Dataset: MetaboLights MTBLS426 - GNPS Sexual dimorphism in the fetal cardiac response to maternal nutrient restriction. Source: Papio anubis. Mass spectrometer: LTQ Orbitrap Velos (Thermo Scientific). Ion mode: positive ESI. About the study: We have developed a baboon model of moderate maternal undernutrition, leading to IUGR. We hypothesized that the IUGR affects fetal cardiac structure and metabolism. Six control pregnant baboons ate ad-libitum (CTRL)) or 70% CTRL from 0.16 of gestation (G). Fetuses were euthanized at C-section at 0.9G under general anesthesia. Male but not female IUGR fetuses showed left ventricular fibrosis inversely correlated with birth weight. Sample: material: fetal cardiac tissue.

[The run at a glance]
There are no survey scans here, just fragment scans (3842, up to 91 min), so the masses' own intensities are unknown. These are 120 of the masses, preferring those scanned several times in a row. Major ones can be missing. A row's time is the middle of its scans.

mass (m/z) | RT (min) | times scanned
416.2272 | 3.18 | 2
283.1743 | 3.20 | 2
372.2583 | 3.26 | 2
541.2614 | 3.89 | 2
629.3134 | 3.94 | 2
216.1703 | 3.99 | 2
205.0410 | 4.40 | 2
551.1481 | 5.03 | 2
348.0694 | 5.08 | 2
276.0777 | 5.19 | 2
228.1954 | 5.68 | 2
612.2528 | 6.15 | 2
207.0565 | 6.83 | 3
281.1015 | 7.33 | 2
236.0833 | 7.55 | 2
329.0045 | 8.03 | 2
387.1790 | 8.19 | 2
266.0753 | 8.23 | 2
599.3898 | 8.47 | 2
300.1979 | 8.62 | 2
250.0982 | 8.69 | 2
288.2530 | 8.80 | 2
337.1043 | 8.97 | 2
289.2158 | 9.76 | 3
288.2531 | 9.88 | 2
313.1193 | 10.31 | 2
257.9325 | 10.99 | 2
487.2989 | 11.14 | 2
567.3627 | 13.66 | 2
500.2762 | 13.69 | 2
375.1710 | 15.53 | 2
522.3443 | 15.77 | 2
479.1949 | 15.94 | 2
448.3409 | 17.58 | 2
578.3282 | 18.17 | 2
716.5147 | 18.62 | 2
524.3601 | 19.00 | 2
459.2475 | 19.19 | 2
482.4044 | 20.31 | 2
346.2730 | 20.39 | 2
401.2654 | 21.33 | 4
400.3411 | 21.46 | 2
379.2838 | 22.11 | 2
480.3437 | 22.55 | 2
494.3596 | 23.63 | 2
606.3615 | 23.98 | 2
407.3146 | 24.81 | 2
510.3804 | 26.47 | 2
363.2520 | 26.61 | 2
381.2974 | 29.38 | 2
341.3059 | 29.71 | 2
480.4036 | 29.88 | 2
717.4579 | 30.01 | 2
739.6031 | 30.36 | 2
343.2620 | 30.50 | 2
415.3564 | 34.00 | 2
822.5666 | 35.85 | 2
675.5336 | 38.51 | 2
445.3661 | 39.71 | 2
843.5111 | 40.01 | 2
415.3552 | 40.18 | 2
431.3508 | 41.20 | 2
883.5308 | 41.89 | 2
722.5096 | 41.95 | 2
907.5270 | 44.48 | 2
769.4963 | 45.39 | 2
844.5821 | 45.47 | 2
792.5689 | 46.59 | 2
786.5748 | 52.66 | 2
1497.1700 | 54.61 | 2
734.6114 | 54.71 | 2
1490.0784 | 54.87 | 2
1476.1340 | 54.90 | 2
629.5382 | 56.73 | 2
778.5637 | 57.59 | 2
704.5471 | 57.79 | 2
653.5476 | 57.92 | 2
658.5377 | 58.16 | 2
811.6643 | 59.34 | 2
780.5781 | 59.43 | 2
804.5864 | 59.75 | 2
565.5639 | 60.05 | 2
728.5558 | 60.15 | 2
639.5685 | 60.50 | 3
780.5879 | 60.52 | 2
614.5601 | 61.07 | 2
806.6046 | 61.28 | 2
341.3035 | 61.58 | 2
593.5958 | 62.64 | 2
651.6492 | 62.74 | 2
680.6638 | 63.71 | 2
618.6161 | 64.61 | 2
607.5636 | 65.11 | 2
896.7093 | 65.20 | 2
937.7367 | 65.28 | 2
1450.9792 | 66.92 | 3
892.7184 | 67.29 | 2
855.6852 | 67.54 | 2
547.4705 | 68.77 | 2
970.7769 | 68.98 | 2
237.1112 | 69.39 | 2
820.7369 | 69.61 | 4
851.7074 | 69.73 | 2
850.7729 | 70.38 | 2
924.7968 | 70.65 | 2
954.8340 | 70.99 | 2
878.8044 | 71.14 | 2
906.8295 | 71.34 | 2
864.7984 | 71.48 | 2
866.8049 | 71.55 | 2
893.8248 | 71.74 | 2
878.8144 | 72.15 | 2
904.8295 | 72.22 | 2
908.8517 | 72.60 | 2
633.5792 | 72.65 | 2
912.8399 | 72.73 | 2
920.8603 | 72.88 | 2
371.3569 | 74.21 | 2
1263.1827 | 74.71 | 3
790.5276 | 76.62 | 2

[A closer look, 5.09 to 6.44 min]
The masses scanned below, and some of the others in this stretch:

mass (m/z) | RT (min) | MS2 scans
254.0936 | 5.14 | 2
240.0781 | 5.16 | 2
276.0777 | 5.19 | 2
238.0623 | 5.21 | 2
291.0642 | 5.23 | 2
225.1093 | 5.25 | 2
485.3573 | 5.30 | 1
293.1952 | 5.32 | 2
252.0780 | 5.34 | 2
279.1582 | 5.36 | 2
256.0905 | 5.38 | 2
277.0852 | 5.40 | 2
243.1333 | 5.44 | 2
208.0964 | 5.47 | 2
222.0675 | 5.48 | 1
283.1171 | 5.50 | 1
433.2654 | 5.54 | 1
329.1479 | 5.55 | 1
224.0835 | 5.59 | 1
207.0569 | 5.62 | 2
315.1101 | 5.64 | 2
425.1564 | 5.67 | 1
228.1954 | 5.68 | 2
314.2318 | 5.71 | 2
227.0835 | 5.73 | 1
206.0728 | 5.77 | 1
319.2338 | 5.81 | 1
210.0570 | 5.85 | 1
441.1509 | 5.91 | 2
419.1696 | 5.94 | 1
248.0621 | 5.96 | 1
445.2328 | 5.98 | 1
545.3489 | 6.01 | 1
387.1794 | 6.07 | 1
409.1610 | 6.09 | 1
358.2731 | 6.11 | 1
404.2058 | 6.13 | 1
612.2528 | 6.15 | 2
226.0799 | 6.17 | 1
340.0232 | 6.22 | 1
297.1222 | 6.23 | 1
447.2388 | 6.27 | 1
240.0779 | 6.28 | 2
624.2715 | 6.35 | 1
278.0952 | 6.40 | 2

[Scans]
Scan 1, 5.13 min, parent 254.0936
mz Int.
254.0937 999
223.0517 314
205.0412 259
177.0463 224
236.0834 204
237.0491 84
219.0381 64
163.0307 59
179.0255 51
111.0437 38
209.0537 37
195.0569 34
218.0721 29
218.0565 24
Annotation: C13H17ClNO2+; most likely C13H16ClNO2 as [M+H]+. No structure assigned. Estimated probability 0.97. Likely class: Benzene and substituted derivatives.
Annotated peaks:
254.0937 = C13H17ClNO2+ precursor
236.0834 = C13H15ClNO+ loss of H2O
223.0517 = C12H12ClO2+ loss of CH5N
218.0721 = C13H13ClN+ loss of 2 H2O
205.0412 = C12H10ClO+
195.0569 = C11H12ClO+ loss of C2H5NO
179.0255 = C10H8ClO+ loss of C3H9NO
177.0463 = C11H10Cl+ loss of C2H7NO2
163.0307 = C10H8Cl+ loss of C3H9NO2
111.0437 = C6H7O2+
Chance of each structure for C13H16ClNO2 [M+H]+:
Cyclohexanone, 2-(2-chlorophenyl)-6-hydroxy-2-(methylamino), CNC1(c2ccccc2Cl)CCCC(O)C1=O (24%)
4-Hydroxyketamine, CNC1(c2ccccc2Cl)CC(O)CCC1=O (17%)
CNC1(c2ccccc2Cl)CCC(O)CC1=O (13%)
none of these (46%)

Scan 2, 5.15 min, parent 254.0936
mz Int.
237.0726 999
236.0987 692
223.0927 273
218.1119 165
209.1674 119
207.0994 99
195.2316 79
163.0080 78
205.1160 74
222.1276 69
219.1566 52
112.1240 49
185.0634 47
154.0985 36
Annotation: Ion formula C13H17ClNO2+; adduct and structure open. This scan alone may not settle the call. Much of the strong signal is not assigned to this ion.

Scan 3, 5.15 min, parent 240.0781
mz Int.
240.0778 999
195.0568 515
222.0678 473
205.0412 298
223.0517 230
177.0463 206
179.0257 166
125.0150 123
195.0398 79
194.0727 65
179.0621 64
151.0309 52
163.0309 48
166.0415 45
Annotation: C12H15ClNO2+; most likely C12H14ClNO2 as [M+H]+. No structure assigned. Estimated probability 0.99. Likely class: Benzene and substituted derivatives.
Annotated peaks:
240.0778 = C12H15ClNO2+ precursor
223.0517 = C12H12ClO2+ loss of NH3
222.0678 = C12H13ClNO+ loss of H2O
205.0412 = C12H10ClO+ loss of H2O + NH3
195.0568 = C11H12ClO+ loss of CH3NO
194.0727 = C11H13ClN+ loss of CH2O2
179.0621 = C11H12Cl+ loss of CH3NO2
179.0257 = C10H8ClO+ loss of C2H7NO
177.0463 = C11H10Cl+ loss of CH5NO2
166.0415 = C9H9ClN+ loss of C3H6O2
163.0309 = C10H8Cl+ loss of C2H7NO2
151.0309 = C9H8Cl+ loss of C3H7NO2
125.0150 = C7H6Cl+
Chance of each structure for C12H14ClNO2 [M+H]+:
Hydroxynorketamine, NC1(c2ccccc2Cl)CCCC(O)C1=O (42%)
2-amino-2-(2-chlorophenyl)-5-hydroxycyclohexan-1-one, NC1(c2ccccc2Cl)CCC(O)CC1=O (5%)
none of these (53%)

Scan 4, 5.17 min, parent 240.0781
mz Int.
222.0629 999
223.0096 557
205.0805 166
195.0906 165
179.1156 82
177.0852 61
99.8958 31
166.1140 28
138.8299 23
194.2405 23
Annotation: Ion formula C12H15ClNO2+; adduct and structure open. This scan alone may not settle the call. Much of the strong signal is not assigned to this ion.

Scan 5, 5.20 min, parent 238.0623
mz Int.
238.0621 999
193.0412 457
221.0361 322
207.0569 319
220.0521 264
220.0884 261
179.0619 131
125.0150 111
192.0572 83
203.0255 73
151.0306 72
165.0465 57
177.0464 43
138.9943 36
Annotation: Ion formula C12H13ClNO2+; adduct and structure open. Estimated probability 0.99.
Annotated peaks:
238.0621 = C12H13ClNO2+ precursor
221.0361 = C12H10ClO2+ loss of NH3
220.0521 = C12H11ClNO+ loss of H2O
203.0255 = C12H8ClO+ loss of H2O + NH3
193.0412 = C11H10ClO+ loss of CH3NO
192.0572 = C11H11ClN+ loss of CH2O2
179.0619 = C11H12Cl+ loss of CHNO2
177.0464 = C11H10Cl+ loss of CH3NO2
165.0465 = C10H10Cl+ loss of C2H3NO2
151.0306 = C9H8Cl+ loss of C3H5NO2
138.9943 = C7H4ClO+ loss of C5H9NO
125.0150 = C7H6Cl+

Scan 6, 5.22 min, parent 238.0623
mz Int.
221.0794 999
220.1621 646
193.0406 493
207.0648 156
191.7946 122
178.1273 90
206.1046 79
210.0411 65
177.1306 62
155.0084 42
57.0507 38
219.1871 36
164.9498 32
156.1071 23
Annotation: Ion formula C12H13ClNO2+; adduct and structure open. This scan alone may not settle the call. Much of the strong signal is not assigned to this ion.

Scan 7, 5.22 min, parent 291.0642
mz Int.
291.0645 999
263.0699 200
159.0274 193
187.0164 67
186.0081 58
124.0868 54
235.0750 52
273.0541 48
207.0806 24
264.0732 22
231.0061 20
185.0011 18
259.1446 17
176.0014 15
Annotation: Best ion formula, uncertain: C18H11O4+.

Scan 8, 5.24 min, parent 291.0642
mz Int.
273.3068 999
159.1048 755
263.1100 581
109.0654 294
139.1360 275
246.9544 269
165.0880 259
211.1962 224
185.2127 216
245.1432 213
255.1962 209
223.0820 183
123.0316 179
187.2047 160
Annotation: Best ion formula, uncertain: C18H11O4+. This scan alone may not settle the call. Much of the strong signal is not assigned to this ion.

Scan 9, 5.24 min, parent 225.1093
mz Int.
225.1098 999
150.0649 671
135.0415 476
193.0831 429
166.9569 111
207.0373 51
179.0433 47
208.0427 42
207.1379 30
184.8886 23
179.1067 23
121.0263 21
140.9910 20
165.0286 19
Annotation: Precursor loses CH4O to 193.0831.

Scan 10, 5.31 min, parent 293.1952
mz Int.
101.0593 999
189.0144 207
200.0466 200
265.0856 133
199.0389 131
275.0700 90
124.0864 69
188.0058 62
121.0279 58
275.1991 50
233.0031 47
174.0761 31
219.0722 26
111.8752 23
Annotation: C14H29O6+; most likely C14H28O6 as [M+H]+. No structure assigned. This scan alone may not settle the call. Estimated probability 0.77.
Annotated peaks:
121.0279 = C7H5O2+
101.0593 = C5H9O2+

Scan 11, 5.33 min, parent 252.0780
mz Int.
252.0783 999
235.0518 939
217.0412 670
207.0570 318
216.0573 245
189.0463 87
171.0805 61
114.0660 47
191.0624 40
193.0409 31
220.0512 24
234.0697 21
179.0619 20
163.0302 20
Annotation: Best ion formula, uncertain: C13H15ClNO2+. Estimated probability 0.60.
Annotated peaks:
252.0783 = C13H15ClNO2+ precursor
235.0518 = C13H12ClO2+ loss of NH3
217.0412 = C13H10ClO+ loss of H2O + NH3
216.0573 = C13H11ClN+ loss of 2 H2O
207.0570 = C12H12ClO+ loss of CH3NO
191.0624 = C12H12Cl+ loss of CH3NO2
189.0463 = C12H10Cl+ loss of CH5NO2
171.0805 = C12H11O+ loss of CH4ClNO

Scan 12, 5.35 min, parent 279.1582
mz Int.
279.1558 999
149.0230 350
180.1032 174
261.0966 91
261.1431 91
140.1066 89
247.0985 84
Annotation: C16H23O4+; most likely C16H22O4 as [M+H]+. No structure assigned.

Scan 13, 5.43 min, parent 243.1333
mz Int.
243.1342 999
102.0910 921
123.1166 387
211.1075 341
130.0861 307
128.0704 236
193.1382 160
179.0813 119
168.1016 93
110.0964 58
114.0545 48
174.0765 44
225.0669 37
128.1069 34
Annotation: C11H19N2O4+; most likely C11H18N2O4 as [M+H]+. No structure assigned. Estimated probability 0.78. Likely class: Carboxylic acids and derivatives.
Annotated peaks:
243.1342 = C11H19N2O4+ precursor
211.1075 = C10H15N2O3+ loss of CH4O
179.0813 = C9H11N2O2+
174.0765 = C7H12NO4+ loss of C4H7N
168.1016 = C9H14NO2+ loss of C2H5NO2
130.0861 = C6H12NO2+
128.0704 = C6H10NO2+
123.1166 = C9H15+
114.0545 = C5H8NO2+
110.0964 = C7H12N+
102.0910 = C5H12NO+

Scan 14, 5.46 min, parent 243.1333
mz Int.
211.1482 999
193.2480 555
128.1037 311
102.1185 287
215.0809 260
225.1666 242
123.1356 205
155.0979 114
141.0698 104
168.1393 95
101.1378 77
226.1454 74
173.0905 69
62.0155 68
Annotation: Best ion formula, uncertain: C11H19N2O4+. This scan alone may not settle the call. Much of the strong signal is not assigned to this ion.

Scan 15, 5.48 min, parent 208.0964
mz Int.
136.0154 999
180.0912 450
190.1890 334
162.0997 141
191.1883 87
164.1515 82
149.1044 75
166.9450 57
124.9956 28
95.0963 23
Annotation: Best ion formula, uncertain: C11H14NO3+. Estimated probability 0.68.
Annotated peaks:
136.0154 = C7H4O3+•

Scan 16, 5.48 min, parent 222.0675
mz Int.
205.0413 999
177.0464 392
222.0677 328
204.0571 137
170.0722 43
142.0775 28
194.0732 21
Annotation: Likely Dehydronorketamine, NC1(c2ccccc2Cl)CCC=CC1=O (C12H12ClNO, [M+H]+). Estimated probability 0.73. Likely class: Benzene and substituted derivatives.
Annotated peaks:
222.0677 = C12H13ClNO+ precursor
205.0413 = C12H10ClO+ loss of NH3
204.0571 = C12H11ClN+ loss of H2O
177.0464 = C11H10Cl+ loss of CH3NO
Chance of each structure for C12H12ClNO [M+H]+:
Dehydronorketamine, NC1(c2ccccc2Cl)CCC=CC1=O (73%)
none of these (27%)

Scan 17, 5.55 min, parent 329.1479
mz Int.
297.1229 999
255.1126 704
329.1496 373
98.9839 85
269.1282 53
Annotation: C18H21N2O4+; most likely C18H20N2O4 as [M+H]+. No structure assigned. Estimated probability 0.94.
Annotated peaks:
329.1496 = C18H21N2O4+ precursor
297.1229 = C17H17N2O3+ loss of CH4O
269.1282 = C16H17N2O2+ loss of C2H4O2
255.1126 = C15H15N2O2+ loss of C3H6O2
Chance of each structure for C18H20N2O4 [M+H]+:
C=CC1=C(C)C(=O)NC1=Cc1[nH]c(C=O)c(CCC(=O)OC)c1C (4%)
CCC1=C2CCc3c([nH]c(C=O)c3CCC(=O)OC)C=C2NC1=O (4%)
C=CC1=C(C)C(=Cc2[nH]c(C=O)c(CCC(=O)OC)c2C)NC1=O (4%)
none of these (88%)

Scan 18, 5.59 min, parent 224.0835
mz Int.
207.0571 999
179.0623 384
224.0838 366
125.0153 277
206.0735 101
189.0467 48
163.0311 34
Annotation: Tentatively Norketamine, NC1(c2ccccc2Cl)CCCCC1=O (C12H14ClNO, [M+H]+). Estimated probability 0.55. Likely class: Benzene and substituted derivatives.
Annotated peaks:
224.0838 = C12H15ClNO+ precursor
207.0571 = C12H12ClO+ loss of NH3
206.0735 = C12H13ClN+ loss of H2O
189.0467 = C12H10Cl+ loss of H2O + NH3
179.0623 = C11H12Cl+ loss of CH3NO
125.0153 = C7H6Cl+ loss of C5H9NO
Chance of each structure for C12H14ClNO [M+H]+:
Norketamine, NC1(c2ccccc2Cl)CCCCC1=O (55%)
none of these (45%)

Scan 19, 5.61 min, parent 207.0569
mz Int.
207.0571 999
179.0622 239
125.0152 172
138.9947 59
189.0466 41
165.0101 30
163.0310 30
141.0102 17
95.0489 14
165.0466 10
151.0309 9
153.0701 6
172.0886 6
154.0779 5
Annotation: Comes out with scan 18, and together they fit one molecule, C12H14ClNO, as [M+H]+ there and [M+H-NH3]+ here. That would make the ion C12H12ClO+.
Annotated peaks:
207.0571 = C12H12ClO+ precursor
189.0466 = C12H10Cl+ loss of H2O
179.0622 = C11H12Cl+ loss of CO
165.0466 = C10H10Cl+ loss of C2H2O
165.0101 = C9H6ClO+ loss of C3H6
163.0310 = C10H8Cl+ loss of C2H4O
141.0102 = C7H6ClO+ loss of C5H6
138.9947 = C7H4ClO+ loss of C5H8
125.0152 = C7H6Cl+ loss of C5H6O
95.0489 = C6H7O+
Chance of each structure:
2-(2-chlorophenyl)-2-hydroxycyclohexan-1-one, O=C1CCCCC1(O)c1ccccc1Cl as [M+H-H2O]+ (22%)
2-(4-chlorophenyl)cyclohex-2-en-1-one, O=C1CCCC=C1c1ccc(Cl)cc1 as [M+H]+ (4%)
2-[(2-chlorophenyl)methylidene]cyclopentan-1-one, O=C1CCCC1=Cc1ccccc1Cl as [M+H]+ (4%)
none of these (70%)

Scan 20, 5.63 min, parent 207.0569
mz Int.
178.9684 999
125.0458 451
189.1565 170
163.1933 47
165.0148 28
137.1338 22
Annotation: Comes out with scan 18, and the two masses fit one molecule, C12H14ClNO, as [M+H]+ there and [M+H-NH3]+ here. The ion is then C12H12ClO+.

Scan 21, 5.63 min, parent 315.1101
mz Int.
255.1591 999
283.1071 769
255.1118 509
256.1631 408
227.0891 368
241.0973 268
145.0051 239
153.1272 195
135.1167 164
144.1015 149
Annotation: By mass alone: 153.1272 C10H17O+, 135.1167 C10H15+.

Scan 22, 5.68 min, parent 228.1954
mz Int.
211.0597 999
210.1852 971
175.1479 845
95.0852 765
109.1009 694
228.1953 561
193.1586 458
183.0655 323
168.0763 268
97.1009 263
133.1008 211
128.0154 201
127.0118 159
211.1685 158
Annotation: C13H26NO2+; most likely C13H25NO2 as [M+H]+. No structure assigned. Estimated probability 0.92. Likely class: Fatty Acyls.
Annotated peaks:
228.1953 = C13H26NO2+ precursor
211.1685 = C13H23O2+ loss of NH3
210.1852 = C13H24NO+ loss of H2O
193.1586 = C13H21O+ loss of H2O + NH3
175.1479 = C13H19+ loss of 2 H2O + NH3
133.1008 = C10H13+
109.1009 = C8H13+
97.1009 = C7H13+
95.0852 = C7H11+
Chance of each structure for C13H25NO2 [M+H]+:
13-aminotridec-8-enoic acid, NCCCCC=CCCCCCCC(=O)O (31%)
none of these (69%)

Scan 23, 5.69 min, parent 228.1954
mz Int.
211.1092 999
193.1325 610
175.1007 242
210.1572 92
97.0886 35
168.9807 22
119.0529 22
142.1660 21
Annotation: Ion formula C13H26NO2+; adduct and structure open. This scan alone may not settle the call. Much of the strong signal is not assigned to this ion.

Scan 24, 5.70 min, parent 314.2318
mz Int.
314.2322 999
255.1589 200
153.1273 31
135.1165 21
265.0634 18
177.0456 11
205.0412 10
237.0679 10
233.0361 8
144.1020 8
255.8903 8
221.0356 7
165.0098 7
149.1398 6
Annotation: Ion formula C17H32NO4+; adduct and structure open. Estimated probability 0.97. Likely class: Fatty Acyls.
Annotated peaks:
314.2322 = C17H32NO4+ precursor
255.1589 = C14H23O4+ loss of C3H9N
153.1273 = C10H17O+
144.1020 = C7H14NO2+
135.1165 = C10H15+

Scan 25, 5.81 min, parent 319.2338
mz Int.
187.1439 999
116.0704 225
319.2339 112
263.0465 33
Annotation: C14H31N4O4+; most likely C14H30N4O4 as [M+H]+. No structure assigned. This scan alone may not settle the call. Estimated probability 0.77.
Annotated peaks:
319.2339 = C14H31N4O4+ precursor
187.1439 = C9H19N2O2+
116.0704 = C5H10NO2+
Chance of each structure for C14H30N4O4 [M+H]+:
COC(=O)NCCCNCCCCNCCCNC(=O)OC (in silico) (14%)
none of these (86%)

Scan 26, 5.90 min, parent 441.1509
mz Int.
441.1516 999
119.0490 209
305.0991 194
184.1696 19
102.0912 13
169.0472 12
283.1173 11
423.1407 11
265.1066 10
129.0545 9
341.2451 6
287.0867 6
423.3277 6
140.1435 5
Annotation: C22H26NaO8+; most likely C22H26O8 as [M+Na]+. No structure assigned. Estimated probability 0.96. Likely class: Benzene and substituted derivatives.
Annotated peaks:
441.1516 = C22H26NaO8+ precursor
423.1407 = C22H24NaO7+ loss of H2O
305.0991 = C14H18NaO6+
283.1173 = C14H19O6+
265.1066 = C14H17O5+
169.0472 = C6H10NaO4+
129.0545 = C6H9O3+
119.0490 = C8H7O+

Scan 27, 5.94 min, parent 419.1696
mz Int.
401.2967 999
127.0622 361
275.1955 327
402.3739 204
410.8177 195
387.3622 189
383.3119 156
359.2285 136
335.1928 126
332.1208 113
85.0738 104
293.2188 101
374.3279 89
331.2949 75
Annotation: Appears at about the same time as scan 26, and the two masses fit one molecule, C22H26O8, as [M+Na]+ there and [M+H]+ here. So this ion is probably C22H27O8+.

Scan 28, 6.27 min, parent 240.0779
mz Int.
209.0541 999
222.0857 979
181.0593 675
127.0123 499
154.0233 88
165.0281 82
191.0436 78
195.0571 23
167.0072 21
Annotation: Best ion formula, uncertain: C12H15ClNO2+. This spectrum alone may not be enough to confirm it. Much of the strong signal is not assigned to this ion.

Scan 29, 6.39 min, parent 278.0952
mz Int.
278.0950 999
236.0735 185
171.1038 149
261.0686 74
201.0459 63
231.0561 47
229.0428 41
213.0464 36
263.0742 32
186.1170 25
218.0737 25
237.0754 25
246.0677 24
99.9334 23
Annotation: Ranked ion formulas (unconfirmed): C13H16N3O2S+ 0.83. The first would be C13H15N3O2S as [M+H]+. Assuming C13H16N3O2S+: assigned product ions: 261.0686 C13H13N2O2S+, 236.0735 C12H14NO2S+, 229.0428 C12H9N2OS+, 218.0737 C11H12N3S+. Precursor loses NH3 to 261.0686, C2H4O2 to 218.0737.

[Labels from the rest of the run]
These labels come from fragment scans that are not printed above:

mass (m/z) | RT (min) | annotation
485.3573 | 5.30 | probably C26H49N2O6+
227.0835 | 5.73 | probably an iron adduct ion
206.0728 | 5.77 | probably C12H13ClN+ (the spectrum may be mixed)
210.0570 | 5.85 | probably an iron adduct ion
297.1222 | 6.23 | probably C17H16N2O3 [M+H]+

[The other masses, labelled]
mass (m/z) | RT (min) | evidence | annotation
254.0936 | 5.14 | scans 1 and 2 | probably C13H16ClNO2 [M+H]+
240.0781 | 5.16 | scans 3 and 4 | probably C12H14ClNO2 [M+H]+
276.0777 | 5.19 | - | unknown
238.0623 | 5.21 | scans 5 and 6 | C12H13ClNO2+
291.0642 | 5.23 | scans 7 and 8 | tentatively C18H11O4+
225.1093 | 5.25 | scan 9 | unknown
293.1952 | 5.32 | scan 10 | probably C14H28O6 [M+H]+
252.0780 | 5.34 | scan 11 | tentatively C13H15ClNO2+
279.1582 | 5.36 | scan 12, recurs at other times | probably C16H22O4 [M+H]+ (perhaps background, or a peak's tail)
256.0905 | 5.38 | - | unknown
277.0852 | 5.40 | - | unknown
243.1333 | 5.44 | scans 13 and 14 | probably C11H18N2O4 [M+H]+
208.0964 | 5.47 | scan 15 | tentatively C11H14NO3+
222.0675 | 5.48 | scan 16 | likely Dehydronorketamine, C12H12ClNO [M+H]+
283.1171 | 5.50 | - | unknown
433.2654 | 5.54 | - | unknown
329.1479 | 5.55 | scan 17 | probably C18H20N2O4 [M+H]+
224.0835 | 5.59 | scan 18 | tentatively Norketamine, C12H14ClNO [M+H]+
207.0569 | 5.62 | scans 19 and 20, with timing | probably [M+H-NH3]+ of the molecule that gives 224.0835 (tentatively Norketamine)
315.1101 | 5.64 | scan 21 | unknown
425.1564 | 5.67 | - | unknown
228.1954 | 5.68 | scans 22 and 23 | probably C13H25NO2 [M+H]+
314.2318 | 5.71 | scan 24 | C17H32NO4+
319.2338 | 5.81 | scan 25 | probably C14H30N4O4 [M+H]+
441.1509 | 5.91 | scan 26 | probably C22H26O8 [M+Na]+
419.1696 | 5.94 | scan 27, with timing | probably [M+H]+ of the molecule that gives 441.1509 (C22H26O8)
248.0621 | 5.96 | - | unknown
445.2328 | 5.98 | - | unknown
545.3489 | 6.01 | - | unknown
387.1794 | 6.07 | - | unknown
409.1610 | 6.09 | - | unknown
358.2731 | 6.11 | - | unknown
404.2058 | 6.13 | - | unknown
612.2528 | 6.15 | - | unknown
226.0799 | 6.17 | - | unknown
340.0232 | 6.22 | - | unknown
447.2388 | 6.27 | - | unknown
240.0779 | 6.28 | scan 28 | tentatively C12H15ClNO2+ (the spectrum may be mixed)
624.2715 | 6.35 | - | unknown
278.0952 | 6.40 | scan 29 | unknown

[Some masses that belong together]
- At 5.59 min, 2 masses probably come from one molecule, tentatively Norketamine (C12H14ClNO): 224.0835 [M+H]+ and 207.0569 [M+H-NH3]+.
- At 5.91 min, 2 masses probably come from one molecule, C22H26O8: 441.1509 [M+Na]+ and 419.1696 [M+H]+.